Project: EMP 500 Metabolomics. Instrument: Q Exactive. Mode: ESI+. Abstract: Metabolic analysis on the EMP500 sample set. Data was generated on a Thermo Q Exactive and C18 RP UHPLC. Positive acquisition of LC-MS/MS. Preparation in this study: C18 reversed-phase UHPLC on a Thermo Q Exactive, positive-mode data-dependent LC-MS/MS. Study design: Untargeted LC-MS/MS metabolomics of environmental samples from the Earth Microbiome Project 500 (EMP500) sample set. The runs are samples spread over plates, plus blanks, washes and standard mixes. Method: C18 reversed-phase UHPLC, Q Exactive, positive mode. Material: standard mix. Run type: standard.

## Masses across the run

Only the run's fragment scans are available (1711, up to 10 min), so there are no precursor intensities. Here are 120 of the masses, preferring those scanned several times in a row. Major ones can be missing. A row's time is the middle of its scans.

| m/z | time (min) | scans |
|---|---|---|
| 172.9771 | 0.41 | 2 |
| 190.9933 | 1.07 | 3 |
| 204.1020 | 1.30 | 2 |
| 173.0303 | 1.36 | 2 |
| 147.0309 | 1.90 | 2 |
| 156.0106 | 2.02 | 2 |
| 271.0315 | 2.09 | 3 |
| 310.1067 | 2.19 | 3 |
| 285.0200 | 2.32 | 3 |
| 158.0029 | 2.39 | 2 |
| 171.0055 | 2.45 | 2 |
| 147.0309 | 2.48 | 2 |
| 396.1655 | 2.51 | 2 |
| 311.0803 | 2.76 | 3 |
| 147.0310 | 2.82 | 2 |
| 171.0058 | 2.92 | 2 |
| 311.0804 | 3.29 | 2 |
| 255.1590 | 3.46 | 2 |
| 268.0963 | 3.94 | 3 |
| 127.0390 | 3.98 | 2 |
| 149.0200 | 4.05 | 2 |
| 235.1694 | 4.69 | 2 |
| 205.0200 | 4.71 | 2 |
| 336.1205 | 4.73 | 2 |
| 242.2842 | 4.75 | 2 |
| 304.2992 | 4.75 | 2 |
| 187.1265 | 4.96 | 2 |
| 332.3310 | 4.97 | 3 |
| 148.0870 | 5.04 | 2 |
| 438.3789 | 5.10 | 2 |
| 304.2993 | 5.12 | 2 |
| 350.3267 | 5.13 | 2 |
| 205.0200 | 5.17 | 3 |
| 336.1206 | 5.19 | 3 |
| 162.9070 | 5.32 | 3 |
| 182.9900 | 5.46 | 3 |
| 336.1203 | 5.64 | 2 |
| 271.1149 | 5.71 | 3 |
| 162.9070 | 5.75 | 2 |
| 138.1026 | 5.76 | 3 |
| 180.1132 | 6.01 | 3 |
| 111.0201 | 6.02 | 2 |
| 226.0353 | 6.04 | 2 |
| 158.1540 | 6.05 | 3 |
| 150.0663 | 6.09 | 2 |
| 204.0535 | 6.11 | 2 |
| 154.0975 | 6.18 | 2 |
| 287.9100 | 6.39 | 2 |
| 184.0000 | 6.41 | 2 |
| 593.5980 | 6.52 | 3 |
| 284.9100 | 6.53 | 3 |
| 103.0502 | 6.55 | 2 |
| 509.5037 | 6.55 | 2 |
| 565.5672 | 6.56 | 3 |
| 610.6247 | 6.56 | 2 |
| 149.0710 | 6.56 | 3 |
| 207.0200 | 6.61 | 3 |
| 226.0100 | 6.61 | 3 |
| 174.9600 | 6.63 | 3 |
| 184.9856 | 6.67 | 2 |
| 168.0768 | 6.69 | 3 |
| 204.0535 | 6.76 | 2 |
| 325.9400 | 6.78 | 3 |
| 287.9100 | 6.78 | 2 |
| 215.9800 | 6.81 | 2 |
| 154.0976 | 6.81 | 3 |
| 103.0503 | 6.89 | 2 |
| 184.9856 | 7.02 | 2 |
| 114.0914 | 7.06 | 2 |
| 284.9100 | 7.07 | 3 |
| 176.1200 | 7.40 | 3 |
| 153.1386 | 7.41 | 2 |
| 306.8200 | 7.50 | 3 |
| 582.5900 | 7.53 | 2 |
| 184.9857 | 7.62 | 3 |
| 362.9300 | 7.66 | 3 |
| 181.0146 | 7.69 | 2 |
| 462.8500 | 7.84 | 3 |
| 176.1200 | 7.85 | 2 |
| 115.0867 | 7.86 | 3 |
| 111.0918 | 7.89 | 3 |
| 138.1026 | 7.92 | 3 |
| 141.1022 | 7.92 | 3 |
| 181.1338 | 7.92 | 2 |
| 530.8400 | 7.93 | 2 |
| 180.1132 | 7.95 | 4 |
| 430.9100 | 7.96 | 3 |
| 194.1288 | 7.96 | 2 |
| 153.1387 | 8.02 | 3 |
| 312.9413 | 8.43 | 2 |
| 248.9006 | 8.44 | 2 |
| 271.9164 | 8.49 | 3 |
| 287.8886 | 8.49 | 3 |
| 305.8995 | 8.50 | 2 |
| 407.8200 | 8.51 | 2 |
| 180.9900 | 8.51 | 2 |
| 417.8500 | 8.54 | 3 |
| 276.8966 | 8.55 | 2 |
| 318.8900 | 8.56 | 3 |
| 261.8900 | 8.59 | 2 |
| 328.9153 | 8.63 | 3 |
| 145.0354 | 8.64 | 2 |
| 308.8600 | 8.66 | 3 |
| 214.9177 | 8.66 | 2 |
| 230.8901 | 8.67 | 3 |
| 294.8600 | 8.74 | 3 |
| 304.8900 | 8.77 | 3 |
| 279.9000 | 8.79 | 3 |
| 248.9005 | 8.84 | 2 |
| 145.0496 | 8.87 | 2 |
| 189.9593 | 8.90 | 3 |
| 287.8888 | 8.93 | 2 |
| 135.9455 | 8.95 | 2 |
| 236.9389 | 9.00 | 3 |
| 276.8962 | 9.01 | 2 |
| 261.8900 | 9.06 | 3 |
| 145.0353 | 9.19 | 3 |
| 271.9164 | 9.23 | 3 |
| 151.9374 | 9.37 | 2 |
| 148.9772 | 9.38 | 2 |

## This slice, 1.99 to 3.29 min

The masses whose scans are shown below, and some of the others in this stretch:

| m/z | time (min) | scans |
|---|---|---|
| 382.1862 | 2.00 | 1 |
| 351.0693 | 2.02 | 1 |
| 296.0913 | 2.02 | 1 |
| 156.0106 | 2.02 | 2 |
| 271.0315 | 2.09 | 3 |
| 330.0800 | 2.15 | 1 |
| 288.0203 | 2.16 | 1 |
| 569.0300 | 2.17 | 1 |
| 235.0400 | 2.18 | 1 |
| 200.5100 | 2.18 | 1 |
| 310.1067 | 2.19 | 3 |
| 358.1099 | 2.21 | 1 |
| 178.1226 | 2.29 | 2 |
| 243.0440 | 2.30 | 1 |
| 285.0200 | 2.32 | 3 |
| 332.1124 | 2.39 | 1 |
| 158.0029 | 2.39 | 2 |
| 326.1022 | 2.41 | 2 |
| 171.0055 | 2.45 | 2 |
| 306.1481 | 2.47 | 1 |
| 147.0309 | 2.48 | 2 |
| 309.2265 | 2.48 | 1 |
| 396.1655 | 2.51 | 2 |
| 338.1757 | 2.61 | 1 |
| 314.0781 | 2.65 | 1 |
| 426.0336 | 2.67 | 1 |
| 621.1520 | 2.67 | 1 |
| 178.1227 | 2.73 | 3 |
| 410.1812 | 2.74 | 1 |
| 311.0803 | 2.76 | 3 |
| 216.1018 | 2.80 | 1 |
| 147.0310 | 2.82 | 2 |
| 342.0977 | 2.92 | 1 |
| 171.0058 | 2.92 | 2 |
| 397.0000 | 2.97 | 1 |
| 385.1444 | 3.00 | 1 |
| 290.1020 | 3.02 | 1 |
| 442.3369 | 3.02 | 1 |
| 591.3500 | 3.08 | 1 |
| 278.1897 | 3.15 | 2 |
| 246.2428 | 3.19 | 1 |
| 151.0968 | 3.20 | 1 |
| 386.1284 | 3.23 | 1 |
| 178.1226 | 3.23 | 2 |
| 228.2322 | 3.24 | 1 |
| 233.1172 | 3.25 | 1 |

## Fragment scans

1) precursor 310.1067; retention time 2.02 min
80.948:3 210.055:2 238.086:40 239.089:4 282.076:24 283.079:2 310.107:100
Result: Best ion formula, uncertain: C18H16NO4+.
Peak formulas, by exact mass:
  310.107 precursor
  282.076 C16H12NO4+ (C2H4 lost)
  238.086 C15H12NO2+ (C3H4O2 lost)
  210.055 C13H8NO2+

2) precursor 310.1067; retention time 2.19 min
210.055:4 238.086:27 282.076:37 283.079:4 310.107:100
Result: Best ion formula, uncertain: C18H16NO4+.
Peak formulas, by exact mass:
  310.107 precursor
  282.076 C16H12NO4+ (C2H4 lost)
  238.086 C15H12NO2+ (C3H4O2 lost)
  210.055 C13H8NO2+

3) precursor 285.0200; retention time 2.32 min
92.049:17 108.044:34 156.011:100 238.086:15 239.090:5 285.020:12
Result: Sulfachloropyridazine, C10H9ClN4O2S, [M+H]+, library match (level 2). SMILES Nc1ccc(S(=O)(=O)Nc2ccc(Cl)nn2)cc1 Alternative with the same formula: Sulfaclozine (Nc1ccc(S(=O)(=O)Nc2cncc(Cl)n2)cc1).
Peak formulas, by exact mass:
  285.020 precursor
  156.011 C6H6NO2S+
  108.044 C6H6NO+
  92.049 C6H6N+

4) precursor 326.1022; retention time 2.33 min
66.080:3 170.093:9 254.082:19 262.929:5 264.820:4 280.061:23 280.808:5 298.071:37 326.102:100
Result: Best ion formula, uncertain: C18H16NO5+.
Peak formulas, by exact mass:
  326.102 precursor
  298.071 C16H12NO5+ (C2H4 lost)
  280.061 C16H10NO4+ (C2H6O lost)
  254.082 C15H12NO3+ (C3H4O2 lost)

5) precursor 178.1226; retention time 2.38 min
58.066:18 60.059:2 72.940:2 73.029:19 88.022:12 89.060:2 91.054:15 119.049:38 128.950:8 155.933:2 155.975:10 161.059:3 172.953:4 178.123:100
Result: Ion formula C11H16NO+; adduct and structure open.
Ranked candidates for C11H16NO [M]+:
  trimethyl(phenacyl)azanium, C[N+](C)(C)CC(=O)c1ccccc1 40%
  (2-formylphenyl)methyl-trimethylazanium, C[N+](C)(C)Cc1ccccc1C=O 14%
  (3-formylphenyl)methyl-trimethylazanium, C[N+](C)(C)Cc1cccc(C=O)c1 10%
  (4-formylphenyl)methyl-trimethylazanium, C[N+](C)(C)Cc1ccc(C=O)cc1 3%
  not listed 33%
Peak formulas, by exact mass:
  178.123 precursor
  119.049 C8H7O+ (C3H9N lost)
  91.054 C7H7+ (C4H9NO lost)
  58.066 C3H8N+

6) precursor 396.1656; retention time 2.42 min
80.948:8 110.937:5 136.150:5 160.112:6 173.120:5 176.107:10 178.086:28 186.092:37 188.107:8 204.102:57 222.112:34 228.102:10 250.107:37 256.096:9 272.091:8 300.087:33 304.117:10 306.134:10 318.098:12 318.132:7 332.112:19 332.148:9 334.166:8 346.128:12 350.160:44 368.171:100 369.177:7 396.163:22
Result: Ion formula C19H26NO8+; adduct and structure open.
Peak formulas, by exact mass:
  396.163 precursor
  368.171 C18H26NO7+ (CO lost)
  350.160 C18H24NO6+ (CH2O2 lost)
  346.128 C18H20NO6+
  334.166 C18H24NO5+ (CH2O3 lost)
  332.148 C18H22NO5+ (CH2O2 + H2O lost)
  318.098 C16H16NO6+
  306.134 C16H20NO5+ (C3H6O3 lost)
  300.087 C16H14NO5+
  250.107 C13H16NO4+
  228.102 C14H14NO2+
  222.112 C12H16NO3+
  204.102 C12H14NO2+
  188.107 C12H14NO+
  186.092 C12H12NO+
  178.086 C10H12NO2+
  176.107 C11H14NO+
  160.112 C11H14N+

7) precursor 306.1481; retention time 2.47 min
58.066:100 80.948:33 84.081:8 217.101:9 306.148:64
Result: Ion formula C20H20NO2+; adduct and structure open. Another ion of the same compound would help confirm this.
Peak formulas, by exact mass:
  306.148 precursor
  217.101 C17H13+ (C3H7NO2 lost)
  84.081 C5H10N+
  58.066 C3H8N+

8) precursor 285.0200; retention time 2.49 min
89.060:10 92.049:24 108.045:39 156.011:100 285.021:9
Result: [M+H]+ of Sulfachloropyridazine (C10H9ClN4O2S); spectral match. O=S(=O)(Nc1ccc(Cl)nn1)c1ccc(N)cc1. (Benzenoids / Benzene and substituted derivatives).
Peak formulas, by exact mass:
  285.021 precursor
  156.011 C6H6NO2S+ (*S(=O)(=O)c1ccc(N)cc1)
  108.045 C6H6NO+
  92.049 C6H6N+ (*c1ccc(N)cc1)

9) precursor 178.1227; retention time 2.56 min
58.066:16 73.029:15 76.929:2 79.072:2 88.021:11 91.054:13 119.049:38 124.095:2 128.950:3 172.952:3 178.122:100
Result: Ion formula C11H16NO+; adduct and structure open.
Ranked candidates for C11H16NO [M]+:
  trimethyl(phenacyl)azanium, C[N+](C)(C)CC(=O)c1ccccc1 40%
  (2-formylphenyl)methyl-trimethylazanium, C[N+](C)(C)Cc1ccccc1C=O 14%
  (3-formylphenyl)methyl-trimethylazanium, C[N+](C)(C)Cc1cccc(C=O)c1 10%
  (4-formylphenyl)methyl-trimethylazanium, C[N+](C)(C)Cc1ccc(C=O)cc1 3%
  not listed 33%
Peak formulas, by exact mass:
  178.122 precursor
  119.049 C8H7O+ (C3H9N lost)
  91.054 C7H7+ (C4H9NO lost)
  58.066 C3H8N+

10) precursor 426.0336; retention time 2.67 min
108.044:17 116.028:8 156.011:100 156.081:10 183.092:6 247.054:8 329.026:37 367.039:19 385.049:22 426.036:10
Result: C15H16N5O4S3+; most likely C15H15N5O4S3 as [M+H]+. No structure assigned. Class: Benzene and substituted derivatives.
Ranked candidates for C15H15N5O4S3 [M+H]+:
  Cc1nnc(NS(=O)(=O)c2ccc(NS(=O)(=O)c3ccc(N)cc3)cc2)s1 (in silico) 22%
  not listed 78%
Peak formulas, by exact mass:
  426.036 precursor
  329.026 C10H11N5O4S2+•
  247.054 C12H11N2O2S+
  156.081 C11H10N+
  156.011 C6H6NO2S+
  116.028 C3H6N3S+
  108.044 C6H6NO+

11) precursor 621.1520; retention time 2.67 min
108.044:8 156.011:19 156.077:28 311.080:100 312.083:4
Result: Ion formula C24H29N8O8S2+; adduct and structure open. Class: Benzene and substituted derivatives.
Peak formulas, by exact mass:
  156.077 C6H10N3O2+
  156.011 C6H6NO2S+
  108.044 C6H6NO+

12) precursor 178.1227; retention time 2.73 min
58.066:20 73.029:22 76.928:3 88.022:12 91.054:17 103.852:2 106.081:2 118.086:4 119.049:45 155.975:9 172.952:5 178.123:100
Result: Ion formula C11H16NO+; adduct and structure open.
Ranked candidates for C11H16NO [M]+:
  trimethyl(phenacyl)azanium, C[N+](C)(C)CC(=O)c1ccccc1 40%
  (2-formylphenyl)methyl-trimethylazanium, C[N+](C)(C)Cc1ccccc1C=O 14%
  (3-formylphenyl)methyl-trimethylazanium, C[N+](C)(C)Cc1cccc(C=O)c1 10%
  (4-formylphenyl)methyl-trimethylazanium, C[N+](C)(C)Cc1ccc(C=O)cc1 3%
  not listed 33%
Peak formulas, by exact mass:
  178.123 precursor
  119.049 C8H7O+ (C3H9N lost)
  91.054 C7H7+ (C4H9NO lost)
  58.066 C3H8N+

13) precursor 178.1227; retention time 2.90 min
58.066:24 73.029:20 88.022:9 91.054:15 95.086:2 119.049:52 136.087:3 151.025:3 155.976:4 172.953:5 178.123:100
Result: Ion formula C11H16NO+; adduct and structure open.
Ranked candidates for C11H16NO [M]+:
  trimethyl(phenacyl)azanium, C[N+](C)(C)CC(=O)c1ccccc1 40%
  (2-formylphenyl)methyl-trimethylazanium, C[N+](C)(C)Cc1ccccc1C=O 14%
  (3-formylphenyl)methyl-trimethylazanium, C[N+](C)(C)Cc1cccc(C=O)c1 10%
  (4-formylphenyl)methyl-trimethylazanium, C[N+](C)(C)Cc1ccc(C=O)cc1 3%
  not listed 33%
Peak formulas, by exact mass:
  178.123 precursor
  119.049 C8H7O+ (C3H9N lost)
  95.086 C7H11+ (C4H5NO lost)
  91.054 C7H7+ (C4H9NO lost)
  58.066 C3H8N+

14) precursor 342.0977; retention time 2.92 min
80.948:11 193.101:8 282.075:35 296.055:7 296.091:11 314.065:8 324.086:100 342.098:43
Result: Best ion formula, uncertain: C18H16NO6+.
Peak formulas, by exact mass:
  342.098 precursor
  324.086 C18H14NO5+ (H2O lost)
  314.065 C16H12NO6+ (C2H4 lost)
  296.091 C17H14NO4+ (CH2O2 lost)
  296.055 C16H10NO5+ (C2H6O lost)
  282.075 C16H12NO4+ (C2H4O2 lost)
  193.101 C15H13+

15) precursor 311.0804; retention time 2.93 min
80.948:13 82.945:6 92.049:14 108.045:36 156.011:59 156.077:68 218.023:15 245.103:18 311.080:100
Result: Level 2: Sulfadimethoxine | C12H14N4O4S | [M+H]+ | COc1cc(NS(=O)(=O)c2ccc(N)cc2)nc(OC)n1 Could also be Sulfadoxine (COc1ncnc(NS(=O)(=O)c2ccc(N)cc2)c1OC). Belongs to Benzenoids > Benzene and substituted derivatives.
Peak formulas, by exact mass:
  311.080 precursor
  245.103 C12H13N4O2+ (H2O2S lost)
  218.023 C6H8N3O4S+ (C6H7N lost)
  156.077 C6H10N3O2+
  156.011 C6H6NO2S+
  108.045 C6H6NO+
  92.049 C6H6N+

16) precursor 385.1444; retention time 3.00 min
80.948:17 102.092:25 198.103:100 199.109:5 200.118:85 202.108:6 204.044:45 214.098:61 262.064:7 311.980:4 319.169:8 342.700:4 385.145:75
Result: C18H21N6O2S+; most likely C18H20N6O2S as [M+H]+. No structure assigned. Class: Benzene and substituted derivatives.
Ranked candidates for C18H20N6O2S [M+H]+:
  Cc1cc(C)nc(Nc2ccc(S(=O)(=O)Nc3nc(C)cc(C)n3)cc2)n1 (in silico) 23%
  not listed 77%
Peak formulas, by exact mass:
  385.145 precursor
  262.064 C12H12N3O2S+
  214.098 C12H12N3O+
  200.118 C12H14N3+
  102.092 C5H12NO+

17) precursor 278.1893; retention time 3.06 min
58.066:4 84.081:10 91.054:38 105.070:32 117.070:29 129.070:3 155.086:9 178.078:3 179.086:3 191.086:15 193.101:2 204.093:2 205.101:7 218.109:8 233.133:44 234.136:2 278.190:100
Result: C20H23N, seen as [M+H]+. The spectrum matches Amitriptyline, CN(C)CCC=C1c2ccccc2CCc2ccccc21 (MSI level 2).
Peak formulas, by exact mass:
  278.190 precursor
  233.133 C18H17+ (C2H7N lost)
  218.109 C17H14+•
  205.101 C16H13+ (*C=C1c2ccccc2CCc2ccccc21)
  193.101 C15H13+ (C5H11N lost)
  191.086 C15H11+ (C5H13N lost)
  179.086 C14H11+ (C6H13N lost)
  155.086 C12H11+
  129.070 C10H9+
  117.070 C9H9+
  105.070 C8H9+
  91.054 C7H7+ benzyl/tropylium
  84.081 C5H10N+
  58.066 C3H8N+ dimethyliminium

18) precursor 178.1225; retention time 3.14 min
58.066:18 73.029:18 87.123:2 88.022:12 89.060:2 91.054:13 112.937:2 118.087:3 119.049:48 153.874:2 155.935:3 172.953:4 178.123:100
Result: Ion formula C11H16NO+; adduct and structure open.
Ranked candidates for C11H16NO [M]+:
  trimethyl(phenacyl)azanium, C[N+](C)(C)CC(=O)c1ccccc1 40%
  (2-formylphenyl)methyl-trimethylazanium, C[N+](C)(C)Cc1ccccc1C=O 14%
  (3-formylphenyl)methyl-trimethylazanium, C[N+](C)(C)Cc1cccc(C=O)c1 10%
  (4-formylphenyl)methyl-trimethylazanium, C[N+](C)(C)Cc1ccc(C=O)cc1 3%
  not listed 33%
Peak formulas, by exact mass:
  178.123 precursor
  119.049 C8H7O+ (C3H9N lost)
  91.054 C7H7+ (C4H9NO lost)
  58.066 C3H8N+

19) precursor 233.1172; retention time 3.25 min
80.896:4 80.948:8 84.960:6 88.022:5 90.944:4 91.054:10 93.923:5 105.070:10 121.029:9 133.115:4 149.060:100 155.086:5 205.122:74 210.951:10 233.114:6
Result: Ion formula C14H17O3+; adduct and structure open. Class: Organooxygen compounds.
Peak formulas, by exact mass:
  205.122 C13H17O2+ (CO lost)
  155.086 C12H11+ (C2H6O3 lost)
  149.060 C9H9O2+ (C5H8O lost)
  121.029 C7H5O2+
  105.070 C8H9+
  91.054 C7H7+

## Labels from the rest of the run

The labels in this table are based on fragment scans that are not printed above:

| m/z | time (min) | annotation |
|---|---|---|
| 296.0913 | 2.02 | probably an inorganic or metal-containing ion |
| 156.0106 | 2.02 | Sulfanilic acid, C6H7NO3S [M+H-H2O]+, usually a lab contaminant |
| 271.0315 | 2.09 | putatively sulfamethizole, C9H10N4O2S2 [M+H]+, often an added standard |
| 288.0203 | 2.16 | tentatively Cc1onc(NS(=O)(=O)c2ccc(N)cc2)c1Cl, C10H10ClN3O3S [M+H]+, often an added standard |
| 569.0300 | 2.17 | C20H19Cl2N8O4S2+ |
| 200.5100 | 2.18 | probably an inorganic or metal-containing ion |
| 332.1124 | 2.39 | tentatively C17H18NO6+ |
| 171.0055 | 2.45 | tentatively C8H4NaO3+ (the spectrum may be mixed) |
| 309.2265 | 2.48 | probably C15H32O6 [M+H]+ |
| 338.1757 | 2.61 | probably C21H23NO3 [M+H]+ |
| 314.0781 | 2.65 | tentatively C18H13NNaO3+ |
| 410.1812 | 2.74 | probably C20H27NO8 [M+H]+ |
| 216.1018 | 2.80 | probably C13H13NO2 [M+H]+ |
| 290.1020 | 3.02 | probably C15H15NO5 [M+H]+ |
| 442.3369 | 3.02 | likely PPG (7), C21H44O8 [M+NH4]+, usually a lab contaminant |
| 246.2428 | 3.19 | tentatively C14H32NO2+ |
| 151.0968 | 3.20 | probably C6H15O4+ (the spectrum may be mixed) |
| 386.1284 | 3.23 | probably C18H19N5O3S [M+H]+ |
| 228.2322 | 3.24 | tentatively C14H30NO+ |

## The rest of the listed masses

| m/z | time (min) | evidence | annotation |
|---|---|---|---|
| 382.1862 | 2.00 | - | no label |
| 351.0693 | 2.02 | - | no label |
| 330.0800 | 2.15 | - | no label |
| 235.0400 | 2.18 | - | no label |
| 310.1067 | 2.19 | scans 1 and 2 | tentatively C18H16NO4+ |
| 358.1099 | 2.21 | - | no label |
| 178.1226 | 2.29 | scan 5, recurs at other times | C11H16NO+ (perhaps background, or a peak's tail) |
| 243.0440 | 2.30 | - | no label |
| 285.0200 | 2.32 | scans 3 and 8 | putatively Sulfachloropyridazine or an isomer, C10H9ClN4O2S [M+H]+, often an added standard |
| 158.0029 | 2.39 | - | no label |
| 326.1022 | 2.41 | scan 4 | tentatively C18H16NO5+ |
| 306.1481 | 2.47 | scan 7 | probably C20H20NO2+ |
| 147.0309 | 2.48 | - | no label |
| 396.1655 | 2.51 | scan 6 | C19H26NO8+ |
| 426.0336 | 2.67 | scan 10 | probably C15H15N5O4S3 [M+H]+ |
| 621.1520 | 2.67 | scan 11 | C24H29N8O8S2+ |
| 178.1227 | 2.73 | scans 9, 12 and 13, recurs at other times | C11H16NO+ (perhaps background, or a peak's tail) |
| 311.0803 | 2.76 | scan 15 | putatively Sulfadimethoxine or an isomer, C12H14N4O4S [M+H]+, often an added standard |
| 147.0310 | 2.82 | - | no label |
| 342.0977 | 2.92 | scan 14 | tentatively C18H16NO6+ |
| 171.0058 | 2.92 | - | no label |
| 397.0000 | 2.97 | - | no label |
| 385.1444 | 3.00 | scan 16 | probably C18H20N6O2S [M+H]+ |
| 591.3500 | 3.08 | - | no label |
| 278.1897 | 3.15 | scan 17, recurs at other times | putatively Amitriptyline, C20H23N [M+H]+ (perhaps background, or a peak's tail) |
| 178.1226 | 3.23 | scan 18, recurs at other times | C11H16NO+ (perhaps background, or a peak's tail) |
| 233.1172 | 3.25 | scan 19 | C14H17O3+ |